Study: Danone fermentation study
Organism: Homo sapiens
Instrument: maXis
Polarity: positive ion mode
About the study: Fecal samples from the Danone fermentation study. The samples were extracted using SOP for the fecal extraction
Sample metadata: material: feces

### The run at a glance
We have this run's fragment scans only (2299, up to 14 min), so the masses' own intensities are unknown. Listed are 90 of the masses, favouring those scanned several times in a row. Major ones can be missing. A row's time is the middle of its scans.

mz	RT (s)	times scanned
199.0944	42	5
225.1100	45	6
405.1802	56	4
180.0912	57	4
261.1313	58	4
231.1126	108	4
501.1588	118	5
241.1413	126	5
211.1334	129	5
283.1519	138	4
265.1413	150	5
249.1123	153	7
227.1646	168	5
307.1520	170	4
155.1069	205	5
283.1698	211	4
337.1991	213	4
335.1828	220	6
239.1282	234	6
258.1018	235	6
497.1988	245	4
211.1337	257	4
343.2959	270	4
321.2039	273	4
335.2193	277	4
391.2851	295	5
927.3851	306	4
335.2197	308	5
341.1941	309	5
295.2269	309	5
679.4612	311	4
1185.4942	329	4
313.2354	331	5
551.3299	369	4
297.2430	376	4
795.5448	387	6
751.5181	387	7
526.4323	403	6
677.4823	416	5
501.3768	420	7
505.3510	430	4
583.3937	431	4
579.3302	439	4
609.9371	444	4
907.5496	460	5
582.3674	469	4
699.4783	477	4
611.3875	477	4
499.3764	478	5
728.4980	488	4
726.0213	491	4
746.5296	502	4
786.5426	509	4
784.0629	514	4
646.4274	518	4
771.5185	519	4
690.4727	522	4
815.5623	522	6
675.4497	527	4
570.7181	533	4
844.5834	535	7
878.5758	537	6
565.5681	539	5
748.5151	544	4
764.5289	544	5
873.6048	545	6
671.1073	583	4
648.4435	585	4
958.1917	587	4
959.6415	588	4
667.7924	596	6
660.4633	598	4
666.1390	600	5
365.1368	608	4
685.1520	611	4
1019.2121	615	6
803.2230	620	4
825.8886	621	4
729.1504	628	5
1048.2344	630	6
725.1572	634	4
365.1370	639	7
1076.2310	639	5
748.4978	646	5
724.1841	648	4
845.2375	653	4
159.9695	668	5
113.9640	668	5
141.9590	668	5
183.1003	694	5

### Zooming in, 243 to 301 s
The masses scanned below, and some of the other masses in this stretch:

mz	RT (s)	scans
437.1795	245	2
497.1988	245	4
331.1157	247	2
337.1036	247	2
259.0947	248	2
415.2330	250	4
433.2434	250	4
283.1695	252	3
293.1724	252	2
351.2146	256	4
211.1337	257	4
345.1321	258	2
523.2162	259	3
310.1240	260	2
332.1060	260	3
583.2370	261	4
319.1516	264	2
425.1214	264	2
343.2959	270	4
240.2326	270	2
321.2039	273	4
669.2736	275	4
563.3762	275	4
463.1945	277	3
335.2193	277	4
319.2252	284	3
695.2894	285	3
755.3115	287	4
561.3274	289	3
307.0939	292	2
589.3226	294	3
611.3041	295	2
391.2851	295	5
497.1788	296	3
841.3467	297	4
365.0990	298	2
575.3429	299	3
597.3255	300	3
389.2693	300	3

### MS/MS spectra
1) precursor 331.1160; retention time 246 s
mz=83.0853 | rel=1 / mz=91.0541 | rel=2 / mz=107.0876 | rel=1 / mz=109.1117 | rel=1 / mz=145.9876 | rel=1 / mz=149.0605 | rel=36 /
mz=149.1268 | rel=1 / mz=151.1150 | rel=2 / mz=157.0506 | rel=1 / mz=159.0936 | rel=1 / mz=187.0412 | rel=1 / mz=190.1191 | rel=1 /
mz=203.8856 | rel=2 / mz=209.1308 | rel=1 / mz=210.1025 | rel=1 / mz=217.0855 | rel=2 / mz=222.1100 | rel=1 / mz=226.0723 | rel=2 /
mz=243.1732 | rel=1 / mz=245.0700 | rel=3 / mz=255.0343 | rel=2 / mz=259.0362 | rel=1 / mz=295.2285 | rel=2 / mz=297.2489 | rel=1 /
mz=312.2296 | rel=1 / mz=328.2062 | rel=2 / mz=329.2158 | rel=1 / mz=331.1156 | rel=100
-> Tentative composition C16H20NaO6+. A better scan would help confirm this.

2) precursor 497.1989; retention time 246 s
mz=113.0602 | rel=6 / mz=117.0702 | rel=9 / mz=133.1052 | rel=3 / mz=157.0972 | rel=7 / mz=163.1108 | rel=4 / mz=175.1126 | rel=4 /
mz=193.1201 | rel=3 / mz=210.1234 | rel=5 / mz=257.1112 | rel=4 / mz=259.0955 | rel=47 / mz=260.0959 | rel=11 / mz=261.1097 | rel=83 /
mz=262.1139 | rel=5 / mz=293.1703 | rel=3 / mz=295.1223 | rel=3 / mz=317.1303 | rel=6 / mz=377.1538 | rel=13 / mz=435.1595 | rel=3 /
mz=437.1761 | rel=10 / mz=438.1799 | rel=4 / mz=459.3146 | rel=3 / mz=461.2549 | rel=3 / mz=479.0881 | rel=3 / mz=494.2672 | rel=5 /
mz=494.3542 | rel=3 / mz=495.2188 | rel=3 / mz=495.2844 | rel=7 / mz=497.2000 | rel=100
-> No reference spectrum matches. No formula scored well. Mass differences fit C2H4O2 to 437.1761. By mass alone: 117.0702 C9H9+, 113.0602 C6H9O2+.

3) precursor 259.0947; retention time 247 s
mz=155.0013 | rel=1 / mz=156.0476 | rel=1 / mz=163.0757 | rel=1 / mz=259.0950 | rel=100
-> Tentative composition C13H16NaO4+. A better scan would help confirm this.

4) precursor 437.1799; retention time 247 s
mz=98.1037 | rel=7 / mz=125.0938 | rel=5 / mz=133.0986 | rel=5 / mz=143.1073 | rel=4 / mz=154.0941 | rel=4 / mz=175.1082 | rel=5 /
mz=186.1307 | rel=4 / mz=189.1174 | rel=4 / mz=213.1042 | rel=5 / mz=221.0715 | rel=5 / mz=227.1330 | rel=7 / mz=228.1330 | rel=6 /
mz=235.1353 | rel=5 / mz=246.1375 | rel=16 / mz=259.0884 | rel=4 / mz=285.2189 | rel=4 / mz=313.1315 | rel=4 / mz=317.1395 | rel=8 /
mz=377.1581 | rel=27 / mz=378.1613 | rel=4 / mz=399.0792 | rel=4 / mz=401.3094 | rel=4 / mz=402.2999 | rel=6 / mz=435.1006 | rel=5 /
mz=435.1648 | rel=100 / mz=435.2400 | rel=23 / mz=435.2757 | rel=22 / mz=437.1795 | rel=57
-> Tentative composition C20H30NaO9+. A better scan would help confirm this.

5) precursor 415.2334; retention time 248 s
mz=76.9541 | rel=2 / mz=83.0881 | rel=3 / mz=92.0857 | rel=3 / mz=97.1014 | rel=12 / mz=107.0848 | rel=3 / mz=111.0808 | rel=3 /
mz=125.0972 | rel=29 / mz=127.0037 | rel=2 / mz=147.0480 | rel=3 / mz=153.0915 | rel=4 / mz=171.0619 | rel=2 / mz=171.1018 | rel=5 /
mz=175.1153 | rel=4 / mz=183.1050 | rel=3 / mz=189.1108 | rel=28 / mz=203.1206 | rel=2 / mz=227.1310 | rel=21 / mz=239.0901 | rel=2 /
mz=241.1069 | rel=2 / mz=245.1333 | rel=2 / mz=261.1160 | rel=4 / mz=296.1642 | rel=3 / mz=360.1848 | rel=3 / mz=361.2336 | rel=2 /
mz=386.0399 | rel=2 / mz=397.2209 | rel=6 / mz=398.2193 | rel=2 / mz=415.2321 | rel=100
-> Tentative composition C21H35O8+. A better scan would help confirm this.

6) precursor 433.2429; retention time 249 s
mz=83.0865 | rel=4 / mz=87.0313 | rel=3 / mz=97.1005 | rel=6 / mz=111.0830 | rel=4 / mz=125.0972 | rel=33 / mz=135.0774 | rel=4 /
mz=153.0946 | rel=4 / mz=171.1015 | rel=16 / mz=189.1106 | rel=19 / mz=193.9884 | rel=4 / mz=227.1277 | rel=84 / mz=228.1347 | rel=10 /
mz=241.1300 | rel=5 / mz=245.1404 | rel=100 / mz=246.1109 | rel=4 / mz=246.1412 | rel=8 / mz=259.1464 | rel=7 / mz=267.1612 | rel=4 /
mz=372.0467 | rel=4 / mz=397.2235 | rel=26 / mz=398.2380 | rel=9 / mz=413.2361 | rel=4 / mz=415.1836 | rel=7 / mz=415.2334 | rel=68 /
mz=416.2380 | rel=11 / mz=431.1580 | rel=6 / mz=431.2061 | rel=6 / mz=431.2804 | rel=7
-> Tentative composition C21H37O9+. A better scan would help confirm this. Estimated probability 0.80.
Peaks: 97.1005 C7H13+; 171.1015 C9H15O3+; 227.1277 C12H19O4+; 397.2235 C21H33O7+; 415.2334 C21H35O8+

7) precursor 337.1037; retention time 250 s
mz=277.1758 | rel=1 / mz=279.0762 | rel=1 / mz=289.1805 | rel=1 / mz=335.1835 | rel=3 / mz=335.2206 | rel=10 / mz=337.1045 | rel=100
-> Tentative composition C18H18NaO5+. Another ion of the same compound would help confirm this.

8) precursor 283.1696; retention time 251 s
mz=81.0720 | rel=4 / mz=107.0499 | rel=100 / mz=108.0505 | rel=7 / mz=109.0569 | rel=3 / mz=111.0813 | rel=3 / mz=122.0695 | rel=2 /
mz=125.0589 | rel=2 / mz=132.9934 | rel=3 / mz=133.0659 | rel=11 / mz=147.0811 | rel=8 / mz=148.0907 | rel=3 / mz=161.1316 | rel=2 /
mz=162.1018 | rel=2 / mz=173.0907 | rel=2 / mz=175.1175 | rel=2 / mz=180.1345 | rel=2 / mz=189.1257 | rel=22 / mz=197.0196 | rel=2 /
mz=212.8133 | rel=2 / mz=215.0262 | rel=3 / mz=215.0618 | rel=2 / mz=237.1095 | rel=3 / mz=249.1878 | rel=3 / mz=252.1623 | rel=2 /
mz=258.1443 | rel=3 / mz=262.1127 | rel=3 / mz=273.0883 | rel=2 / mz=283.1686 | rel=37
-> Ion C19H23O2+, likely [M+H]+ of C19H22O2; structure open. A better scan would help confirm this. Estimated probability 0.73.
Peaks: 107.0499 C7H7O+; 147.0811 C10H11O+; 283.1686 C19H23O2+ (precursor)

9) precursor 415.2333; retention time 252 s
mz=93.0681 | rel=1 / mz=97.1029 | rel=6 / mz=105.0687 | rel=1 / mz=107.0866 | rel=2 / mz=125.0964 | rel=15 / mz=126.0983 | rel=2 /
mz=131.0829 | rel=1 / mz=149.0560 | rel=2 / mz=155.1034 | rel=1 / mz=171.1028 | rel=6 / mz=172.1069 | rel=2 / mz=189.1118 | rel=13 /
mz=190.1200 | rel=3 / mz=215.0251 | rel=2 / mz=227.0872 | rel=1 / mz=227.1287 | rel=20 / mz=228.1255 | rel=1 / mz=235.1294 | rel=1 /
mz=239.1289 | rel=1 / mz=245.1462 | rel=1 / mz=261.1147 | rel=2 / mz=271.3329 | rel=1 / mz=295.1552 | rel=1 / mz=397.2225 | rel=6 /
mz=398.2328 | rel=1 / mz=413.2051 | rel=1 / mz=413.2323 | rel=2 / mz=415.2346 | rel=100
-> Tentative composition C21H35O8+.
Peaks: 125.0964 C8H13O+; 189.1118 C9H17O4+; 227.1287 C12H19O4+; 295.1552 C16H23O5+; 397.2225 C21H33O7+; 415.2346 C21H35O8+ (precursor)

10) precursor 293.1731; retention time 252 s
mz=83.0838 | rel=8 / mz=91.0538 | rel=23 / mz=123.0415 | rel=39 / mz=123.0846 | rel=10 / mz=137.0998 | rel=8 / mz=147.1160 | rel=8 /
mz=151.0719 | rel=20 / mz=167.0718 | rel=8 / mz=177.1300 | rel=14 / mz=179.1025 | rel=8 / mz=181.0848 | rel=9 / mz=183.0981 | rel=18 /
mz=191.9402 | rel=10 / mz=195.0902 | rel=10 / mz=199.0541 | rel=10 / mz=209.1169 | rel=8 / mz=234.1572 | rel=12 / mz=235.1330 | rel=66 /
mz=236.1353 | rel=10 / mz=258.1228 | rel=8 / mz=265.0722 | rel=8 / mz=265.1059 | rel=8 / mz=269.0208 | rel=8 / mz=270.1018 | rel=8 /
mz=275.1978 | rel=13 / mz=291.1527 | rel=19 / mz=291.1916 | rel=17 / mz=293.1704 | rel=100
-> Tentative composition C15H26NaO4+. A better scan would help confirm this.

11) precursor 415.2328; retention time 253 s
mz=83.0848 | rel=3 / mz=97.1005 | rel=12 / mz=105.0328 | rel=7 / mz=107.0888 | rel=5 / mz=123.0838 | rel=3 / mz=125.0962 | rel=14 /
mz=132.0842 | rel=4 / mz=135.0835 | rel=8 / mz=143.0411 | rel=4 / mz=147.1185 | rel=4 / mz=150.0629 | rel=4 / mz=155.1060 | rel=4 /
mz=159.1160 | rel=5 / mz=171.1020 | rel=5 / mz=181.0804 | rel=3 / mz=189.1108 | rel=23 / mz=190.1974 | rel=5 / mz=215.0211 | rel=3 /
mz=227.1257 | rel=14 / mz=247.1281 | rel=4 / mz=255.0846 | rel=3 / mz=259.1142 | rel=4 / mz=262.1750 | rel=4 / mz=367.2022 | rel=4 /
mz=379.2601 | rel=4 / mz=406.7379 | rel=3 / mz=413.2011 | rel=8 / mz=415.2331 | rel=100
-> The ion is C21H35O8+. A better scan would help confirm this.

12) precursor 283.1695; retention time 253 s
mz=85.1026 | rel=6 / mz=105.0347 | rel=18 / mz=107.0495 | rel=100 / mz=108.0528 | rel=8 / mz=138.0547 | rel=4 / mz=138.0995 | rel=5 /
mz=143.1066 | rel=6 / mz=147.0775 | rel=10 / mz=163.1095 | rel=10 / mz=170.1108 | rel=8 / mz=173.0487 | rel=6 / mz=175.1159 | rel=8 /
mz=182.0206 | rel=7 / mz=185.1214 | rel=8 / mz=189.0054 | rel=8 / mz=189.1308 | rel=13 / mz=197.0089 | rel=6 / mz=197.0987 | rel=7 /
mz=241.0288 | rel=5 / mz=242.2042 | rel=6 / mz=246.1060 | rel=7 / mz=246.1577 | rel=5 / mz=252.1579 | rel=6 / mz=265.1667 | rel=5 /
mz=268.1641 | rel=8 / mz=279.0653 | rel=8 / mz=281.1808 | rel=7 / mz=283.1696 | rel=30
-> Tentative composition C19H23O2+. Estimated probability 0.61.
Peaks: 107.0495 C7H7O+; 143.1066 C8H15O2+; 283.1696 C19H23O2+ (precursor)

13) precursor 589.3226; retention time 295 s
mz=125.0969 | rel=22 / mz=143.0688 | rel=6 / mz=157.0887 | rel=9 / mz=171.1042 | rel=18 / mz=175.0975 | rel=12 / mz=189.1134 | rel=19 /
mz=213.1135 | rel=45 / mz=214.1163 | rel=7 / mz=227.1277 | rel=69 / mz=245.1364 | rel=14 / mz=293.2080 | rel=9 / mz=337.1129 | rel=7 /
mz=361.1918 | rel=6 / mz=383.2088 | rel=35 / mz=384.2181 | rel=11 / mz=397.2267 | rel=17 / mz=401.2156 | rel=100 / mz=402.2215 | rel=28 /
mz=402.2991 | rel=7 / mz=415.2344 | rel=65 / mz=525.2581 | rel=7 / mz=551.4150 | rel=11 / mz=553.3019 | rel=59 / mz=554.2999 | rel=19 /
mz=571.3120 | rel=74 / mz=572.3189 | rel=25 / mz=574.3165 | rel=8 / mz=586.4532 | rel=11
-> Tentative composition C29H49O12+.
Peaks: 125.0969 C8H13O+; 227.1277 C12H19O4+; 337.1129 C13H21O10+; 401.2156 C20H33O8+; 415.2344 C21H35O8+; 553.3019 C29H45O10+; 571.3120 C29H47O11+; 572.3189 C29H48O11+•

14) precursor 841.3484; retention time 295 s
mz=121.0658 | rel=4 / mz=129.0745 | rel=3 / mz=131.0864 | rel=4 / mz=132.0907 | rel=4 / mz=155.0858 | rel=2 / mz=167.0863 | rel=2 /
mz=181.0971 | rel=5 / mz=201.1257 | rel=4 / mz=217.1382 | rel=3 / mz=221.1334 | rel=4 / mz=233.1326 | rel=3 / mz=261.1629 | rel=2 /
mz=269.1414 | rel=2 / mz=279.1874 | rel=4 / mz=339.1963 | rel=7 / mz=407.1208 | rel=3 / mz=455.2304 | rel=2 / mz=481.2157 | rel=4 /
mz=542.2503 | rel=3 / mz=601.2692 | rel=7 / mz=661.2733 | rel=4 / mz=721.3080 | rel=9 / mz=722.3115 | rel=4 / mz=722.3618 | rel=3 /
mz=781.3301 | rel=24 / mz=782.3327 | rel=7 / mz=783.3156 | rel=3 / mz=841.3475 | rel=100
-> Tentative composition C38H58NaO19+. A better scan would help confirm this. Estimated probability 0.81.
Peaks: 155.0858 C12H11+; 201.1257 C12H18NaO+; 221.1334 C17H17+; 233.1326 C18H17+; 261.1629 C20H21+; 339.1963 C22H27O3+; 542.2503 C28H39NaO9+•; 721.3080 C36H49O15+; 781.3301 C38H53O17+; 841.3475 C38H58NaO19+ (precursor)

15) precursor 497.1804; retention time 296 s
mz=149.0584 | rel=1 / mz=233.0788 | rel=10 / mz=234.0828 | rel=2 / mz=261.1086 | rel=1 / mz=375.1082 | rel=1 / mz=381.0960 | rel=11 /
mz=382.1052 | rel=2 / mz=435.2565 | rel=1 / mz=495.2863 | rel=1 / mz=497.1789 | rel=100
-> Ion C25H30NaO9+, likely [M+Na]+ of C25H30O9; structure open. Estimated probability 0.90. Class: Benzene and substituted derivatives.
Peaks: 233.0788 C11H14NaO4+; 261.1086 C13H18NaO4+; 375.1082 C19H19O8+; 381.0960 C19H18NaO7+; 497.1789 C25H30NaO9+ (precursor)

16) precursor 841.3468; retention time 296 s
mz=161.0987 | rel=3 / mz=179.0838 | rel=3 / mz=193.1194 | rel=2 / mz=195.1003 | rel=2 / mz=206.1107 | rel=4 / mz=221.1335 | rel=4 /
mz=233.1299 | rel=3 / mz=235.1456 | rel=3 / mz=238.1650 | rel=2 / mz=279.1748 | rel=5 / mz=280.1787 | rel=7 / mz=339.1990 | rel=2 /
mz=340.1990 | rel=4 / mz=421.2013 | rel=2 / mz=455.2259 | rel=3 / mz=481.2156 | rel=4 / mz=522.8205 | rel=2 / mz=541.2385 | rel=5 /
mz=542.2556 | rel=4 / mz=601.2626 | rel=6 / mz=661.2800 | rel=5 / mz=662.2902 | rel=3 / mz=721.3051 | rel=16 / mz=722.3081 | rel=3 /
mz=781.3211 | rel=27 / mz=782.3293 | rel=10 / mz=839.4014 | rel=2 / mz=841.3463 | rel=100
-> Tentative composition C38H58NaO19+. A better scan would help confirm this. Estimated probability 0.81.
Peaks: 193.1194 C10H18NaO2+; 195.1003 C11H15O3+; 279.1748 C20H23O+; 280.1787 C18H25NaO+•; 339.1990 C15H31O8+; 340.1990 C20H29NaO3+•; 421.2013 C26H29O5+; 541.2385 C28H38NaO9+; 601.2626 C30H42NaO11+; 661.2800 C32H46NaO13+; 662.2902 C32H47NaO13+•; 781.3211 C36H54NaO17+; 782.3293 C36H55NaO17+•; 841.3463 C38H58NaO19+ (precursor)

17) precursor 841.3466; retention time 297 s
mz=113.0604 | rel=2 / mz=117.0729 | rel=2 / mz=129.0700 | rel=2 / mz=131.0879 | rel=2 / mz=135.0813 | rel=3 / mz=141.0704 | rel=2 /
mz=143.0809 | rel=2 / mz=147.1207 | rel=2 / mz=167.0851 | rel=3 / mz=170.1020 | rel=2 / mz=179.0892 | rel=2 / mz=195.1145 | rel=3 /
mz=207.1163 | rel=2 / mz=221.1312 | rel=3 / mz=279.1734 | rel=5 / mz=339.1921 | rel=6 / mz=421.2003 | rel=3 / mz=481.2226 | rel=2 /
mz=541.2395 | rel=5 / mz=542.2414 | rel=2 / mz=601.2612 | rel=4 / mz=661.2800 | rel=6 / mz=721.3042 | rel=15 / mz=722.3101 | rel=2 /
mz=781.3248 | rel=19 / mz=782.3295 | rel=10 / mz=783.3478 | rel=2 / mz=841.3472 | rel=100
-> Tentative composition C38H58NaO19+. A better scan would help confirm this. Estimated probability 0.81.
Peaks: 113.0604 C6H9O2+; 129.0700 C10H9+; 141.0704 C11H9+; 167.0851 C13H11+; 207.1163 C16H15+; 221.1312 C17H17+; 279.1734 C20H23O+; 339.1921 C20H28NaO3+; 481.2226 C19H38NaO12+; 541.2395 C28H38NaO9+; 601.2612 C30H42NaO11+; 661.2800 C32H46NaO13+; 781.3248 C36H54NaO17+; 841.3472 C38H58NaO19+ (precursor)

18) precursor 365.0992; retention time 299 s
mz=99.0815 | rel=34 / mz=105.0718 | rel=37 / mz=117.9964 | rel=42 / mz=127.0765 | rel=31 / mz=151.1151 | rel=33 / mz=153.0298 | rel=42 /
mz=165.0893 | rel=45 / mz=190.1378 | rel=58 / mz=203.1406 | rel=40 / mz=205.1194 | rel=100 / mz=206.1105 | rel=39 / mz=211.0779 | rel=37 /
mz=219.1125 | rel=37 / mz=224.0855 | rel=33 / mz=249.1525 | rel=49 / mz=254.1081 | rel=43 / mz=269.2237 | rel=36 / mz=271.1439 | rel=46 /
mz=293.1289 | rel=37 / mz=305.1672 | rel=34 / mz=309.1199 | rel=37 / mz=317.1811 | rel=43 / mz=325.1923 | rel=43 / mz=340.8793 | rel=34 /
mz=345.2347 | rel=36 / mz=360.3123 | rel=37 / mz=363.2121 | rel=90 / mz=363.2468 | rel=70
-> Tentative composition C19H18NaO6+. A better scan would help confirm this.

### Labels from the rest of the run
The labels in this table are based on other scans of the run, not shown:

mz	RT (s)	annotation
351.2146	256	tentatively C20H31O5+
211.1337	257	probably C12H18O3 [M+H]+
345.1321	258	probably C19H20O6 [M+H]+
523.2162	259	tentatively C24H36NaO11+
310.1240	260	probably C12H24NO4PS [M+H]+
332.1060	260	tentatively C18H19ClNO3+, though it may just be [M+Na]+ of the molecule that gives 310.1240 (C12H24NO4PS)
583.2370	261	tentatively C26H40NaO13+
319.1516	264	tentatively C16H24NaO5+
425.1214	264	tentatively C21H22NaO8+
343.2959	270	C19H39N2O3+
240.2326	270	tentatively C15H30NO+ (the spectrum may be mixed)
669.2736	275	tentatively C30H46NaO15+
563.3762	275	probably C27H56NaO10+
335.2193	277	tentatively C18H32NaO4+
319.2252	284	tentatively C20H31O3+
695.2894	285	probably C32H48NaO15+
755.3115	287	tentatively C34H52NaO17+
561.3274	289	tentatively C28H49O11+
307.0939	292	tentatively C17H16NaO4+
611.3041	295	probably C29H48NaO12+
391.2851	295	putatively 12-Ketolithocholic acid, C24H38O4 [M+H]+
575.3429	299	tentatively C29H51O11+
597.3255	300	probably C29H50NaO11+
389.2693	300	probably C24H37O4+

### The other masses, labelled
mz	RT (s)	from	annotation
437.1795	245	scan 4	tentatively C20H30NaO9+
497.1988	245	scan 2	unlabelled
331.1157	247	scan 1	tentatively C16H20NaO6+
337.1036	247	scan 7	tentatively C18H18NaO5+
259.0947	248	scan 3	tentatively C13H16NaO4+
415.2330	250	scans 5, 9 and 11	tentatively C21H35O8+
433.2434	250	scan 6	tentatively C21H37O9+
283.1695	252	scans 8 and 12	probably C19H22O2 [M+H]+
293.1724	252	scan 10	tentatively C15H26NaO4+
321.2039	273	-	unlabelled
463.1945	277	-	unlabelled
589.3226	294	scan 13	tentatively C29H49O12+
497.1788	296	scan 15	probably C25H30O9 [M+Na]+
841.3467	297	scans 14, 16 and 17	tentatively C38H58NaO19+
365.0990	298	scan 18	tentatively C19H18NaO6+